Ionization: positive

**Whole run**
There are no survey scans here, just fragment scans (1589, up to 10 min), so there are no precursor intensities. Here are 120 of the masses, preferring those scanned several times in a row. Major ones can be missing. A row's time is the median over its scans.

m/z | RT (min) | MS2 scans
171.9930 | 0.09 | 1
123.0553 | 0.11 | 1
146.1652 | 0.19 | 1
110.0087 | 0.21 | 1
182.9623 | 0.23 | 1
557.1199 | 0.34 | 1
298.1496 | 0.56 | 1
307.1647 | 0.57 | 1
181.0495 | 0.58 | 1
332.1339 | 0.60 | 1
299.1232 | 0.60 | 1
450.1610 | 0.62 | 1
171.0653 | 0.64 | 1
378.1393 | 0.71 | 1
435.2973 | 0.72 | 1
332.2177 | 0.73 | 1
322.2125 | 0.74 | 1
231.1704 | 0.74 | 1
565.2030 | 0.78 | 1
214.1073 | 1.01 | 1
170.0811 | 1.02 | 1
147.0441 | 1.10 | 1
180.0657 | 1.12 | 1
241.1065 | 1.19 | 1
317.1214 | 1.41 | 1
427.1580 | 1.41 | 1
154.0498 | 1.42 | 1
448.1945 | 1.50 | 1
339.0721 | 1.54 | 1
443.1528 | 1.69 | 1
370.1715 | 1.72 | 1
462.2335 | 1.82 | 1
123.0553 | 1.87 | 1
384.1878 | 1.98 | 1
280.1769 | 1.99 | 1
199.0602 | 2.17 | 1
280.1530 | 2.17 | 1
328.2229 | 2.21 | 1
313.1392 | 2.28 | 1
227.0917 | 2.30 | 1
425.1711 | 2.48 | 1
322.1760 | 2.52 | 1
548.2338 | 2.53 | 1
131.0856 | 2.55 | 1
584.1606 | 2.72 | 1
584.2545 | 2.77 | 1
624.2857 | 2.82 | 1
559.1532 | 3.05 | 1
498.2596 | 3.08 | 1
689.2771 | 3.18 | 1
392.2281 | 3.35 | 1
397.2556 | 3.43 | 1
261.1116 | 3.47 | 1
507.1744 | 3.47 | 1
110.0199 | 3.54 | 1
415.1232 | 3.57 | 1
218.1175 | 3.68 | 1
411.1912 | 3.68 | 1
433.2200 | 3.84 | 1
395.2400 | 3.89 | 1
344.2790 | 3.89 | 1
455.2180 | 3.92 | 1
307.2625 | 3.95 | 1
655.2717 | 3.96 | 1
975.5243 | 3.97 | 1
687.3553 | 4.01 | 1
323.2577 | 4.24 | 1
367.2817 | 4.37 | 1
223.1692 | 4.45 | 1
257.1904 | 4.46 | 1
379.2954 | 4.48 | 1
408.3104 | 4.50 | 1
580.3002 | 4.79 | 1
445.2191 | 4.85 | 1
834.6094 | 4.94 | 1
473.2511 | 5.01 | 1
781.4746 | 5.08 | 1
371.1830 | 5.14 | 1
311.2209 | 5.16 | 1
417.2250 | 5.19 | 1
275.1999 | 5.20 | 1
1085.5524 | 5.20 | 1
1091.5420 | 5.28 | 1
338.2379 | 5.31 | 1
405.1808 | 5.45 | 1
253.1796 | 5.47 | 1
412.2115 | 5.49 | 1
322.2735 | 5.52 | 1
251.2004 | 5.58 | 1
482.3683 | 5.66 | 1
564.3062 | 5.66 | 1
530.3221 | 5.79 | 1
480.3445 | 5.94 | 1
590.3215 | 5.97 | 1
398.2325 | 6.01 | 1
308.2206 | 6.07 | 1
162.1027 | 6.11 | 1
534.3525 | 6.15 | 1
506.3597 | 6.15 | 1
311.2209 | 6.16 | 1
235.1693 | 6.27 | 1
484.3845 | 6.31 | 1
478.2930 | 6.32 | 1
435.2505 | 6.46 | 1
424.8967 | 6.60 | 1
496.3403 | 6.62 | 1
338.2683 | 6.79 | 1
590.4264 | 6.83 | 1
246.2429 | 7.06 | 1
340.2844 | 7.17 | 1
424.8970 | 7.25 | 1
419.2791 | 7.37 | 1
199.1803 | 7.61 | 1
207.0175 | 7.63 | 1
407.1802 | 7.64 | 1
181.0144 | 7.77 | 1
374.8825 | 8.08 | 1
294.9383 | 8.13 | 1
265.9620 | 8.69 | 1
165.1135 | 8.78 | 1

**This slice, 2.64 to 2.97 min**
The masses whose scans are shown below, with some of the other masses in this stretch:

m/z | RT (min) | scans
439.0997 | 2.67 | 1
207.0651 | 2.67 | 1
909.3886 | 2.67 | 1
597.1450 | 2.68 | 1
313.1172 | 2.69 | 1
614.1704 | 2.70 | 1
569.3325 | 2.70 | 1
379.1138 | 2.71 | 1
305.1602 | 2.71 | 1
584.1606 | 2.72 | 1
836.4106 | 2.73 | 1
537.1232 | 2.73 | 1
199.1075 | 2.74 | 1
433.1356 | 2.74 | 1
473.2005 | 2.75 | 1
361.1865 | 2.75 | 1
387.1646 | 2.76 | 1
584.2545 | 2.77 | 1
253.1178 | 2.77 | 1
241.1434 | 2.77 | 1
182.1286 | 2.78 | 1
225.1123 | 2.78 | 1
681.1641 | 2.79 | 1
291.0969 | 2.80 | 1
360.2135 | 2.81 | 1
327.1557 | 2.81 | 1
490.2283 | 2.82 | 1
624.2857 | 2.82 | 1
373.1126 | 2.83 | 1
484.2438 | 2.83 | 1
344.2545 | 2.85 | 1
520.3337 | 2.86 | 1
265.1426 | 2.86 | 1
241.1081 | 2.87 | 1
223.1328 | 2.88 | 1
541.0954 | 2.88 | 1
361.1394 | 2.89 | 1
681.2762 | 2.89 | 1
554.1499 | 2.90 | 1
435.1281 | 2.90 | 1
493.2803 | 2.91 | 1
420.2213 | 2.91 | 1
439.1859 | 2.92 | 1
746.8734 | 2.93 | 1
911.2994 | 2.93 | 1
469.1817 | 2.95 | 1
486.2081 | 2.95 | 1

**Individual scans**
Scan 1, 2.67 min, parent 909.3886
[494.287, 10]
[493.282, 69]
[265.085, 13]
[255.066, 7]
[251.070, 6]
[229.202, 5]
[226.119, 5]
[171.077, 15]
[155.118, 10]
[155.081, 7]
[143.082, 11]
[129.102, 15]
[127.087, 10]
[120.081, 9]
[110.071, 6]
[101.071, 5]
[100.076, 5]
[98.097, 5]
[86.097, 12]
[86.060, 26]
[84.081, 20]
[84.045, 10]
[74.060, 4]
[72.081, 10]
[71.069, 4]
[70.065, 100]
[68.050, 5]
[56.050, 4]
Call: Small ions: 155.118 C8H15N2O+, 143.082 C6H11N2O2+, 120.081 C8H10N+, 110.071 C5H8N3+, 101.071 C4H9N2O+, 98.097 C6H12N+, 86.097 C5H12N+, 86.060 C4H8NO+, 84.081 C5H10N+, 84.045 C4H6NO+, 72.081 C4H10N+, 70.065 C4H8N+, 68.050 C4H6N+. Often a marker: 84.081 (lysine or pipecolate immonium), 70.065 (proline immonium); isomers are possible.

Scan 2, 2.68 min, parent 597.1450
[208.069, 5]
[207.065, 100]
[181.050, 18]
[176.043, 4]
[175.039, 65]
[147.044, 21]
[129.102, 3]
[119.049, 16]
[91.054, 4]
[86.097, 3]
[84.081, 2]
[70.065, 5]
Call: Ion formula probably C26H29O16+. Confidence 0.79. Likely class: Organooxygen compounds.
Peak formulas, by exact mass:
119.049 = C8H7O+
147.044 = C9H7O2+
175.039 = C10H7O3+
181.050 = C9H9O4+
207.065 = C11H11O4+

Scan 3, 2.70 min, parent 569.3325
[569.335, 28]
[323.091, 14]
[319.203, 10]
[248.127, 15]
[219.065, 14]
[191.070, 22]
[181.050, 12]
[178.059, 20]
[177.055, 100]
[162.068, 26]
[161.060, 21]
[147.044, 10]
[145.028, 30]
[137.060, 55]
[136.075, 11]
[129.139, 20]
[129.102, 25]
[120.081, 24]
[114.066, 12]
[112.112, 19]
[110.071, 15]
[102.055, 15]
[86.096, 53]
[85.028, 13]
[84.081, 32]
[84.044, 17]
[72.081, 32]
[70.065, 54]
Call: Small ions: 129.139 C7H17N2+, 120.081 C8H10N+, 114.066 C4H8N3O+, 112.112 C7H14N+, 102.055 C4H8NO2+, 86.096 C5H12N+, 85.028 C4H5O2+, 84.081 C5H10N+, 84.044 C4H6NO+, 72.081 C4H10N+, 70.065 C4H8N+. Often a marker: 120.081 (phenylalanine immonium), 86.096 (leucine or isoleucine immonium), 84.081 (lysine or pipecolate immonium); isomers are possible.

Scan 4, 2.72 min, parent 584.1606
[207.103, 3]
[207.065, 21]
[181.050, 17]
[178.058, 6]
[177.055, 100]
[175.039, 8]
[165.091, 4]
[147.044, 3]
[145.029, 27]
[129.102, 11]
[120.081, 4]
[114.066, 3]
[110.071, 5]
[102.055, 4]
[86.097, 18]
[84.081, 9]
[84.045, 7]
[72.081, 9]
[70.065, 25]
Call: Ion formula probably C25H30NO15+. Confidence 0.87.
Peak formulas, by exact mass:
145.029 = C9H5O2+
175.039 = C10H7O3+
177.055 = C10H9O3+
181.050 = C9H9O4+
207.065 = C11H11O4+

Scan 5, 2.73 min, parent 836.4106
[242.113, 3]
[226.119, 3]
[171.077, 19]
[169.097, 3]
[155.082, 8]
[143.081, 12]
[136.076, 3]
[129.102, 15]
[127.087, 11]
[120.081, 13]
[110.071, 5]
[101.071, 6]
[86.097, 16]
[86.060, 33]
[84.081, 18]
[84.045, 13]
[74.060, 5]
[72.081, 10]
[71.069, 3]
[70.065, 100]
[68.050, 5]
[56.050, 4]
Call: Small ions: 171.077 C7H11N2O3+, 155.082 C7H11N2O2+, 143.081 C6H11N2O2+, 129.102 C6H13N2O+, 127.087 C6H11N2O+, 120.081 C8H10N+, 101.071 C4H9N2O+, 86.097 C5H12N+, 86.060 C4H8NO+, 84.081 C5H10N+, 84.045 C4H6NO+, 72.081 C4H10N+, 70.065 C4H8N+, 68.050 C4H6N+. Often a marker: 86.097 (leucine or isoleucine immonium), 84.081 (lysine or pipecolate immonium), 70.065 (proline immonium); isomers are possible.

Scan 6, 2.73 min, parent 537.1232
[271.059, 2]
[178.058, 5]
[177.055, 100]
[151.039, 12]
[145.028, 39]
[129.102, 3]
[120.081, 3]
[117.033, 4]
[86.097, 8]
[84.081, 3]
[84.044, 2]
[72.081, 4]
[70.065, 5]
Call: Ion formula probably C24H25O14+. Confidence 0.66.
Peak formulas, by exact mass:
117.033 = C8H5O+
145.028 = C9H5O2+
151.039 = C8H7O3+
177.055 = C10H9O3+

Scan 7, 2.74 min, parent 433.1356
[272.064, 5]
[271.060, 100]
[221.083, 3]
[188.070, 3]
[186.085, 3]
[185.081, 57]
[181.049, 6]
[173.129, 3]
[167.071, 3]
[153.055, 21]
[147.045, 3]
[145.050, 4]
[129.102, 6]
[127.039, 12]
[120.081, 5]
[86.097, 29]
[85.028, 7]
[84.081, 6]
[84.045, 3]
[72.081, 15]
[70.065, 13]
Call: Formula candidates: C19H21N4O8+, score 0.41. Small ions: 127.039 C6H7O3+, 86.097 C5H12N+, 85.028 C4H5O2+, 84.081 C5H10N+, 72.081 C4H10N+, 70.065 C4H8N+. Often a marker: 86.097 (leucine or isoleucine immonium); isomers are possible.

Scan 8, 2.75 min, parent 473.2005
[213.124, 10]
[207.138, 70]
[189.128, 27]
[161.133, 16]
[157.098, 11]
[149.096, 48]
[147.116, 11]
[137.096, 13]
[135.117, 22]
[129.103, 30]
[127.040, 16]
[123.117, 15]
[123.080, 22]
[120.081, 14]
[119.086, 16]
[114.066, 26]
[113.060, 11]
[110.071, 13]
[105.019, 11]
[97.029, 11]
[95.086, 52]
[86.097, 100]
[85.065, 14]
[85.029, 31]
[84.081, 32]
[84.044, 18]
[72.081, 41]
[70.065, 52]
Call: Losses from the precursor: C12H20O10 to 149.096. Small ions: 161.133 C12H17+, 149.096 C10H13O+, 147.116 C11H15+, 137.096 C9H13O+, 135.117 C10H15+, 129.103 C6H13N2O+, 127.040 C6H7O3+, 123.117 C9H15+, 120.081 C8H10N+, 119.086 C9H11+, 113.060 C6H9O2+, 110.071 C5H8N3+, 105.019 C3H5O4+, 97.029 C5H5O2+, 95.086 C7H11+, 86.097 C5H12N+, 85.065 C5H9O+, 85.029 C4H5O2+, 84.081 C5H10N+, 84.044 C4H6NO+, 72.081 C4H10N+, 70.065 C4H8N+. Often a marker: 86.097 (leucine or isoleucine immonium), 84.081 (lysine or pipecolate immonium), 84.044 (glutamate or glutamine fragment); isomers are possible.

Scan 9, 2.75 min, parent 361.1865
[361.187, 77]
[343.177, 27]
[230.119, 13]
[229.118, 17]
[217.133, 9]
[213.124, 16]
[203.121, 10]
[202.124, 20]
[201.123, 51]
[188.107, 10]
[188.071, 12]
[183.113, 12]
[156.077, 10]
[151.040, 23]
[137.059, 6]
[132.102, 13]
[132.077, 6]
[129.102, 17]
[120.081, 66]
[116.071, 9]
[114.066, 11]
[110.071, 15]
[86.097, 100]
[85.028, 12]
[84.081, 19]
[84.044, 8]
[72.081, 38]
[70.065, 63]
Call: Ion formula probably C18H25N4O4+. Confidence 0.80.
Peak formulas, by exact mass:
70.065 = C4H8N+
72.081 = C4H10N+
84.044 = C4H6NO+
84.081 = C5H10N+
85.028 = C4H5O2+
86.097 = C5H12N+
110.071 = C5H8N3+
114.066 = C4H8N3O+
116.071 = C5H10NO2+
120.081 = C8H10N+
129.102 = C6H13N2O+
132.077 = C4H10N3O2+
132.102 = C6H14NO2+
137.059 = C8H9O2+
151.040 = C8H7O3+
156.077 = C6H10N3O2+
183.113 = C9H15N2O2+ (C9H10N2O2 lost)
188.071 = C11H10NO2+ (C7H15N3O2 lost)
188.107 = C12H14NO+ (C6H11N3O3 lost)
201.123 = C9H17N2O3+ (C9H8N2O lost)
202.124 = C13H16NO+ (C5H9N3O3 lost)
213.124 = C10H17N2O3+ (C8H8N2O lost)
217.133 = C13H17N2O+ (C5H8N2O3 lost)
229.118 = C10H17N2O4+ (C8H8N2 lost)
343.177 = C18H23N4O3+ (H2O lost)
361.187 = C18H25N4O4+ (precursor)

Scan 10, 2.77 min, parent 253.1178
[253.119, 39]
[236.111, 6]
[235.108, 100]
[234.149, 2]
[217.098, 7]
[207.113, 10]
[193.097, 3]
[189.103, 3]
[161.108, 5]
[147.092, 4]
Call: Likely formula C12H16N2O4 ([M+H]+, ion C12H17N2O4+). Confidence 0.97.
Peak formulas, by exact mass:
147.092 = C9H11N2+ (C3H6O4 lost)
161.108 = C10H13N2+ (C2H4O4 lost)
207.113 = C11H15N2O2+ (CH2O2 lost)
217.098 = C12H13N2O2+ (2 H2O lost)
235.108 = C12H15N2O3+ (H2O lost)
253.119 = C12H17N2O4+ (precursor)
Possible structures for C12H16N2O4 [M+H]+ (probability):
3-ethyl-2,5-pyrazinedipropanoic acid, CCc1nc(CCC(=O)O)cnc1CCC(=O)O (32%)
Cc1nc(CCC(=O)O)c(C)nc1CCC(=O)O (13%)
OCC1Cc2nc3c(nc2CO1)C(CO)OCC3 (5%)
not listed (50%)

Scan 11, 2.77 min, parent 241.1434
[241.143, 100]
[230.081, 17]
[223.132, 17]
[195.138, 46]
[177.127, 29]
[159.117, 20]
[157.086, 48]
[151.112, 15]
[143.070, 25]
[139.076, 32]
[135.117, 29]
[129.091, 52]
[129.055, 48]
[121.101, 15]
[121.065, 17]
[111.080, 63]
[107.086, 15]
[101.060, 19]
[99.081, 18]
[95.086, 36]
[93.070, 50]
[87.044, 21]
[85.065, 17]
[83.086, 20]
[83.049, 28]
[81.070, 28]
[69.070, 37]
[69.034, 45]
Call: Likely formula C13H20O4 ([M+H]+, ion C13H21O4+). Confidence 0.89.
Peak formulas, by exact mass:
69.034 = C4H5O+ (C9H16O3 lost)
69.070 = C5H9+ (C8H12O4 lost)
81.070 = C6H9+ (C7H12O4 lost)
83.049 = C5H7O+ (C8H14O3 lost)
83.086 = C6H11+ (C7H10O4 lost)
85.065 = C5H9O+ (C8H12O3 lost)
87.044 = C4H7O2+ (C9H14O2 lost)
93.070 = C7H9+ (C6H12O4 lost)
95.086 = C7H11+ (C6H10O4 lost)
99.081 = C6H11O+ (C7H10O3 lost)
101.060 = C5H9O2+ (C8H12O2 lost)
107.086 = C8H11+ (C5H10O4 lost)
111.080 = C7H11O+ (C6H10O3 lost)
121.065 = C8H9O+ (C5H12O3 lost)
121.101 = C9H13+ (C4H8O4 lost)
129.055 = C6H9O3+ (C7H12O lost)
129.091 = C7H13O2+ (C6H8O2 lost)
135.117 = C10H15+ (C3H6O4 lost)
139.076 = C8H11O2+ (C5H10O2 lost)
143.070 = C7H11O3+ (C6H10O lost)
151.112 = C10H15O+ (C3H6O3 lost)
157.086 = C8H13O3+ (C5H8O lost)
159.117 = C12H15+
177.127 = C12H17O+ (CH2O2 + H2O lost)
195.138 = C12H19O2+ (CH2O2 lost)
223.132 = C13H19O3+ (H2O lost)
241.143 = C13H21O4+ (precursor)

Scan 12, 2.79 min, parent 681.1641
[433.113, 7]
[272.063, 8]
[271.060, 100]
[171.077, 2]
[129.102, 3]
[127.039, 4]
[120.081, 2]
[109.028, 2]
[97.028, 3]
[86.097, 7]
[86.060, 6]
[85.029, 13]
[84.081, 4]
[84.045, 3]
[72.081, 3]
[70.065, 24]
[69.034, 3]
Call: Small ions: 86.097 C5H12N+, 86.060 C4H8NO+, 85.029 C4H5O2+, 70.065 C4H8N+. Often a marker: 70.065 (proline immonium); isomers are possible.

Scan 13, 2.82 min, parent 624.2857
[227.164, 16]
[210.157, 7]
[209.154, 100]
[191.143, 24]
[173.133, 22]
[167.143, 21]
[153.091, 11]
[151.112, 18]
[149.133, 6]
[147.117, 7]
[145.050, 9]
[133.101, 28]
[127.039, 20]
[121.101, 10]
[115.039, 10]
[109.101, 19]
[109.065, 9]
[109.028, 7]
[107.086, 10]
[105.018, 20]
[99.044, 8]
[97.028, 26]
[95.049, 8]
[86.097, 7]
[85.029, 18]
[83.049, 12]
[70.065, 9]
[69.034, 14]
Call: Tentatively CC(CCC1C(CO)=CC(=O)CC1(C)C)OC1OC(COC(=O)CC(=O)O)C(O)C(O)C1OC1OCC(O)(CO)C1O or a related isomer (C27H42O15, [M+NH4]+). Confidence 0.51.
Peak formulas, by exact mass:
69.034 = C4H5O+
83.049 = C5H7O+
85.029 = C4H5O2+
95.049 = C6H7O+
97.028 = C5H5O2+
99.044 = C5H7O2+
105.018 = C3H5O4+
107.086 = C8H11+
109.028 = C6H5O2+
109.065 = C7H9O+
109.101 = C8H13+
115.039 = C5H7O3+
121.101 = C9H13+
127.039 = C6H7O3+
133.101 = C10H13+
145.050 = C6H9O4+
147.117 = C11H15+
149.133 = C11H17+
151.112 = C10H15O+
153.091 = C9H13O2+
167.143 = C11H19O+
173.133 = C13H17+
191.143 = C13H19O+
209.154 = C13H21O2+
227.164 = C13H23O3+
Possible structures for C27H42O15 [M+NH4]+ (probability):
CC(CCC1C(CO)=CC(=O)CC1(C)C)OC1OC(COC(=O)CC(=O)O)C(O)C(O)C1OC1OCC(O)(CO)C1O (23%)
not listed (77%)

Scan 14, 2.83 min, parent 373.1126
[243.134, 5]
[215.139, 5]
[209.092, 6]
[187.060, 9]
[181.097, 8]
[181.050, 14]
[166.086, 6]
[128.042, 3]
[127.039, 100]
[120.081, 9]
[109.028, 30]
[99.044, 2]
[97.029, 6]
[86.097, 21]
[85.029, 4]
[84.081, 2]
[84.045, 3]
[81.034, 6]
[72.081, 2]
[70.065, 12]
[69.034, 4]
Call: Small ions: 127.039 C6H7O3+, 120.081 C8H10N+, 109.028 C6H5O2+, 97.029 C5H5O2+, 86.097 C5H12N+, 81.034 C5H5O+, 70.065 C4H8N+. Often a marker: 86.097 (leucine or isoleucine immonium); isomers are possible.

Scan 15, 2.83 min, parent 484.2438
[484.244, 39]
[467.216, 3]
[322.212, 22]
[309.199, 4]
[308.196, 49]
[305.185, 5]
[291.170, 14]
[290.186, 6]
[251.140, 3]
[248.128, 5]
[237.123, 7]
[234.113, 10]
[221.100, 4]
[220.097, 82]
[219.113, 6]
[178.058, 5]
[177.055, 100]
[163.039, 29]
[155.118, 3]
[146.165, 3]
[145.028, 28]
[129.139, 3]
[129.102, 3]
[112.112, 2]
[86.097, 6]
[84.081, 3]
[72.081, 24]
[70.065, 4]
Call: C26H33N3O6, [M+H]+: Caffeoyl,feruloyl-spermidine or an isomer (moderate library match). COc1cc(C=CC(=O)NCCCCNCCCNC(=O)C=Cc2ccc(O)c(O)c2)ccc1O. (Phenylpropanoids and polyketides / Cinnamic acids and derivatives).
Peak formulas, by exact mass:
163.039 = C9H7O3+
177.055 = C10H9O3+
220.097 = C12H14NO3+
248.128 = C14H18NO3+
291.170 = C16H23N2O3+ (C10H11NO3 lost)
308.196 = C16H26N3O3+ (C10H8O3 lost)
322.212 = C17H28N3O3+ (C9H6O3 lost)
484.244 = C26H34N3O6+ (precursor)

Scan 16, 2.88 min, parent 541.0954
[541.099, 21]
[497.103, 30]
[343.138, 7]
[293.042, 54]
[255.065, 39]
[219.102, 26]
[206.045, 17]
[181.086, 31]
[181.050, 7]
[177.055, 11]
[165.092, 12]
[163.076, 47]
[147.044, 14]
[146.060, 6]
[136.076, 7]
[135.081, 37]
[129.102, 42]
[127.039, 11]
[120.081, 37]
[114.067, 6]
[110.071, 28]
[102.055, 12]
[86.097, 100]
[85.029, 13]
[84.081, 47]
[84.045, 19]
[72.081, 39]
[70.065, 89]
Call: Small ions: 136.076 C8H10NO+, 135.081 C9H11O+, 127.039 C6H7O3+, 120.081 C8H10N+, 102.055 C4H8NO2+, 86.097 C5H12N+, 85.029 C4H5O2+, 84.081 C5H10N+, 84.045 C4H6NO+, 72.081 C4H10N+, 70.065 C4H8N+. Often a marker: 120.081 (phenylalanine immonium), 86.097 (leucine or isoleucine immonium), 84.081 (lysine or pipecolate immonium); isomers are possible.

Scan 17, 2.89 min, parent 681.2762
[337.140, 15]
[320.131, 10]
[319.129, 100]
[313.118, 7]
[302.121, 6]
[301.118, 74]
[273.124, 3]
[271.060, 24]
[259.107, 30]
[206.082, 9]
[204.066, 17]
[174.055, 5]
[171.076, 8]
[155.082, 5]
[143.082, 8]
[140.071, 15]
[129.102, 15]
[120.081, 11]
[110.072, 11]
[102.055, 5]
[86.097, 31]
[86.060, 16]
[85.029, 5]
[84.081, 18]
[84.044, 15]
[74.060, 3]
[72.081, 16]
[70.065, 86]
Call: Small ions: 171.076 C7H11N2O3+, 140.071 C7H10NO2+, 120.081 C8H10N+, 102.055 C4H8NO2+, 86.097 C5H12N+, 86.060 C4H8NO+, 85.029 C4H5O2+, 84.081 C5H10N+, 84.044 C4H6NO+, 72.081 C4H10N+, 70.065 C4H8N+. Often a marker: 86.097 (leucine or isoleucine immonium), 84.081 (lysine or pipecolate immonium), 70.065 (proline immonium); isomers are possible.

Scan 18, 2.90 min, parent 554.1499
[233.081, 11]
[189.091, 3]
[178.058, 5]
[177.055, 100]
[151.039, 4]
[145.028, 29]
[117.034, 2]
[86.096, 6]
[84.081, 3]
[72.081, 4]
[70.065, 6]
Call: Likely formula C24H24O14 ([M+NH4]+, ion C24H28NO14+). Confidence 0.72.
Peak formulas, by exact mass:
145.028 = C9H5O2+
177.055 = C10H9O3+
233.081 = C13H13O4+
Possible structures for C24H24O14 [M+NH4]+ (probability):
COc1cc(C=CC(=O)OC(C(O)C(=O)O)C(O)C(OC(=O)c2ccc(O)c(OC)c2)C(=O)O)ccc1O (in silico) (7%)
COc1cc(C=CC(=O)OC(C(=O)O)C(O)C(O)C(OC(=O)c2ccc(O)c(OC)c2)C(=O)O)ccc1O (in silico) (6%)
not listed (87%)

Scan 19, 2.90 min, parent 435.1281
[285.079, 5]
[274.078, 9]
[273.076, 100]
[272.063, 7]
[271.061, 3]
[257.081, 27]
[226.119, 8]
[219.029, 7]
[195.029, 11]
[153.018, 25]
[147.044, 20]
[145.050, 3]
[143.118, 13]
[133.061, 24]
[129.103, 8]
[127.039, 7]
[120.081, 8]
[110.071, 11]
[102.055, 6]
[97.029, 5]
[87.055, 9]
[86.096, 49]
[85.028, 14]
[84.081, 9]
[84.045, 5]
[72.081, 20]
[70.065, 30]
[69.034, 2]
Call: Losses from the precursor: C6H10O5 to 273.076. Small ions: 143.118 C7H15N2O+, 129.103 C6H13N2O+, 120.081 C8H10N+, 110.071 C5H8N3+, 102.055 C4H8NO2+, 97.029 C5H5O2+, 87.055 C3H7N2O+, 86.096 C5H12N+, 85.028 C4H5O2+, 84.081 C5H10N+, 84.045 C4H6NO+, 72.081 C4H10N+, 70.065 C4H8N+. Often a marker: 86.096 (leucine or isoleucine immonium), 70.065 (proline immonium); isomers are possible.

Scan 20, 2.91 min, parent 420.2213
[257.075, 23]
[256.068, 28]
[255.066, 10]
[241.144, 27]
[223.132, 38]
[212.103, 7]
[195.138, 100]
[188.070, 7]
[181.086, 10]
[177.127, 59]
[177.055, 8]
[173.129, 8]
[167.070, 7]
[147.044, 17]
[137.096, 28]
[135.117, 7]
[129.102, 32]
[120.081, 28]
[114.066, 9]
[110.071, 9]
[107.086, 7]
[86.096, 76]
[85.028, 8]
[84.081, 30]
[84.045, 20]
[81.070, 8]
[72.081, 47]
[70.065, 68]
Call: Ion formula probably C19H34NO9+. Confidence 0.53.
Peak formulas, by exact mass:
81.070 = C6H9+
85.028 = C4H5O2+
107.086 = C8H11+
135.117 = C10H15+
137.096 = C9H13O+
147.044 = C9H7O2+
167.070 = C9H11O3+
177.055 = C10H9O3+
177.127 = C12H17O+
181.086 = C10H13O3+
188.070 = C11H10NO2+
195.138 = C12H19O2+
223.132 = C13H19O3+ (C6H15NO6 lost)
241.144 = C13H21O4+ (C6H13NO5 lost)

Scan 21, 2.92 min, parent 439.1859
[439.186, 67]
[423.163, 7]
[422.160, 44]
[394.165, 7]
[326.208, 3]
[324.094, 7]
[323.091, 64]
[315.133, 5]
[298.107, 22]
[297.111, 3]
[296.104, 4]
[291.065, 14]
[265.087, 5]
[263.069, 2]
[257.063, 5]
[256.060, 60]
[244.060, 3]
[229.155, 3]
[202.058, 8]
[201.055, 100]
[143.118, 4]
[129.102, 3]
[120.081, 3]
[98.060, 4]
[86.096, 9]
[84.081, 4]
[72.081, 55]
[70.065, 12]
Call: Ion formula probably C24H27N2O6+. Confidence 0.88.
Peak formulas, by exact mass:
70.065 = C4H8N+
72.081 = C4H10N+
86.096 = C5H12N+
98.060 = C5H8NO+
143.118 = C7H15N2O+
201.055 = C12H9O3+
256.060 = C14H10NO4+ (C10H17NO2 lost)
265.087 = C17H13O3+ (C7H14N2O3 lost)
291.065 = C18H11O4+ (C6H16N2O2 lost)
298.107 = C17H16NO4+ (C7H11NO2 lost)
315.133 = C17H19N2O4+ (C7H8O2 lost)
323.091 = C19H15O5+ (C5H12N2O lost)
394.165 = C23H24NO5+ (CH3NO lost)
422.160 = C24H24NO6+ (NH3 lost)
439.186 = C24H27N2O6+ (precursor)

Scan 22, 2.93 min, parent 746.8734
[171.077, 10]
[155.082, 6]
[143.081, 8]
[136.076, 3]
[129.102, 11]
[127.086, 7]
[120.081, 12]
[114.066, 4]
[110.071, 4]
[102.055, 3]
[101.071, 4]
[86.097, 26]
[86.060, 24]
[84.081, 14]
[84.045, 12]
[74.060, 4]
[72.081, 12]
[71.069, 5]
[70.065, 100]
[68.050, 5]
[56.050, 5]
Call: Small ions: 171.077 C7H11N2O3+, 143.081 C6H11N2O2+, 120.081 C8H10N+, 86.097 C5H12N+, 86.060 C4H8NO+, 84.081 C5H10N+, 84.045 C4H6NO+, 72.081 C4H10N+, 70.065 C4H8N+. Often a marker: 86.097 (leucine or isoleucine immonium), 70.065 (proline immonium); isomers are possible.

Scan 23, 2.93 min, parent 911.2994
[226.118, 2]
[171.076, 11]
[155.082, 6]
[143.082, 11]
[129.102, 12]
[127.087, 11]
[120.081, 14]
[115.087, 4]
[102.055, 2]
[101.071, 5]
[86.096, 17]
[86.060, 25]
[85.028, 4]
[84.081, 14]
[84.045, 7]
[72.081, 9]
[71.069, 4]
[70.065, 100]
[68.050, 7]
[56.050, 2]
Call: Small ions: 171.076 C7H11N2O3+, 155.082 C7H11N2O2+, 143.082 C6H11N2O2+, 127.087 C6H11N2O+, 120.081 C8H10N+, 86.096 C5H12N+, 86.060 C4H8NO+, 84.081 C5H10N+, 84.045 C4H6NO+, 72.081 C4H10N+, 70.065 C4H8N+, 68.050 C4H6N+. Often a marker: 86.096 (leucine or isoleucine immonium), 70.065 (proline immonium); isomers are possible.

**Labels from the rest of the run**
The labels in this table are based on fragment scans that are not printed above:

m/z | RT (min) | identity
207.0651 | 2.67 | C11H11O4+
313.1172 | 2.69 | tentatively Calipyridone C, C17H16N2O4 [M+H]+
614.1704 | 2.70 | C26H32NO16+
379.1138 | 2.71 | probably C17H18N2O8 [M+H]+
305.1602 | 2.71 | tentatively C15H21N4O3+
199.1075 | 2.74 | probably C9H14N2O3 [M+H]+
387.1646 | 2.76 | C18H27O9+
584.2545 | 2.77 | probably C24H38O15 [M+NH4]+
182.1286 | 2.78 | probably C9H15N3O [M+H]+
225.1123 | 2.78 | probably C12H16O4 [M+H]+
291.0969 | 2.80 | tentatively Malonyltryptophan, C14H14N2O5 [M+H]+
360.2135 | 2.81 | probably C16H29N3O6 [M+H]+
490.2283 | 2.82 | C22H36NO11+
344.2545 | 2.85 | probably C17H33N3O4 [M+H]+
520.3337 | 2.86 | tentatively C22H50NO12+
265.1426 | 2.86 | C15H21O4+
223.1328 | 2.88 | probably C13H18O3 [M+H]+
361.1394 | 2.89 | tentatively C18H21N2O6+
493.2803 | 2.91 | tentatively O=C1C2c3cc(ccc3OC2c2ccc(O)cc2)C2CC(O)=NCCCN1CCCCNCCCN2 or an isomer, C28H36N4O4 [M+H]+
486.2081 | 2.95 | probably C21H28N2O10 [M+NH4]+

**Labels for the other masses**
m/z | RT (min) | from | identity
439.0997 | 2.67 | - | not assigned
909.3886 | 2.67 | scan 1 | not assigned
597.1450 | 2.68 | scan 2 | tentatively C26H29O16+
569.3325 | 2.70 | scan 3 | not assigned
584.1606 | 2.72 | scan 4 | tentatively C25H30NO15+
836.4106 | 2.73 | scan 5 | not assigned
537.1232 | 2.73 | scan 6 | tentatively C24H25O14+
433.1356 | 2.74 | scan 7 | not assigned
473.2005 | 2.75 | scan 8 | not assigned
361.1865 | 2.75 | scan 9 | tentatively C18H25N4O4+
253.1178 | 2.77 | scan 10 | probably C12H16N2O4 [M+H]+
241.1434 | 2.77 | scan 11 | probably C13H20O4 [M+H]+
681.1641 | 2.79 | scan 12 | not assigned
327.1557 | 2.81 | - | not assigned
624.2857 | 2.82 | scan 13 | tentatively CC(CCC1C(CO)=CC(=O)CC1(C)C)OC1OC(COC(=O)CC(=O)O)C(O)C(O)C1OC1OCC(O)(CO)C1O or an isomer, C27H42O15 [M+NH4]+
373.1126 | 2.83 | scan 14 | not assigned
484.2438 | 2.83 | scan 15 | tentatively Caffeoyl,feruloyl-spermidine or an isomer, C26H33N3O6 [M+H]+
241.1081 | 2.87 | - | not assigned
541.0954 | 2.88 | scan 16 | not assigned
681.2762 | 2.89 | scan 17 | not assigned
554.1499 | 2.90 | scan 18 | probably C24H24O14 [M+NH4]+
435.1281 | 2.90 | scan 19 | not assigned
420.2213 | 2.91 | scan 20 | tentatively C19H34NO9+
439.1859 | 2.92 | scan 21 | tentatively C24H27N2O6+
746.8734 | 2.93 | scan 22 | not assigned
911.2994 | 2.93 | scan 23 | not assigned
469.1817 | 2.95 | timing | probably [M+H]+ of the molecule that gives 486.2081 (C21H28N2O10)

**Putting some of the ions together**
- At 2.95 min, 2 masses probably come from one molecule, C21H28N2O10: 486.2081 [M+NH4]+ and 469.1817 [M+H]+.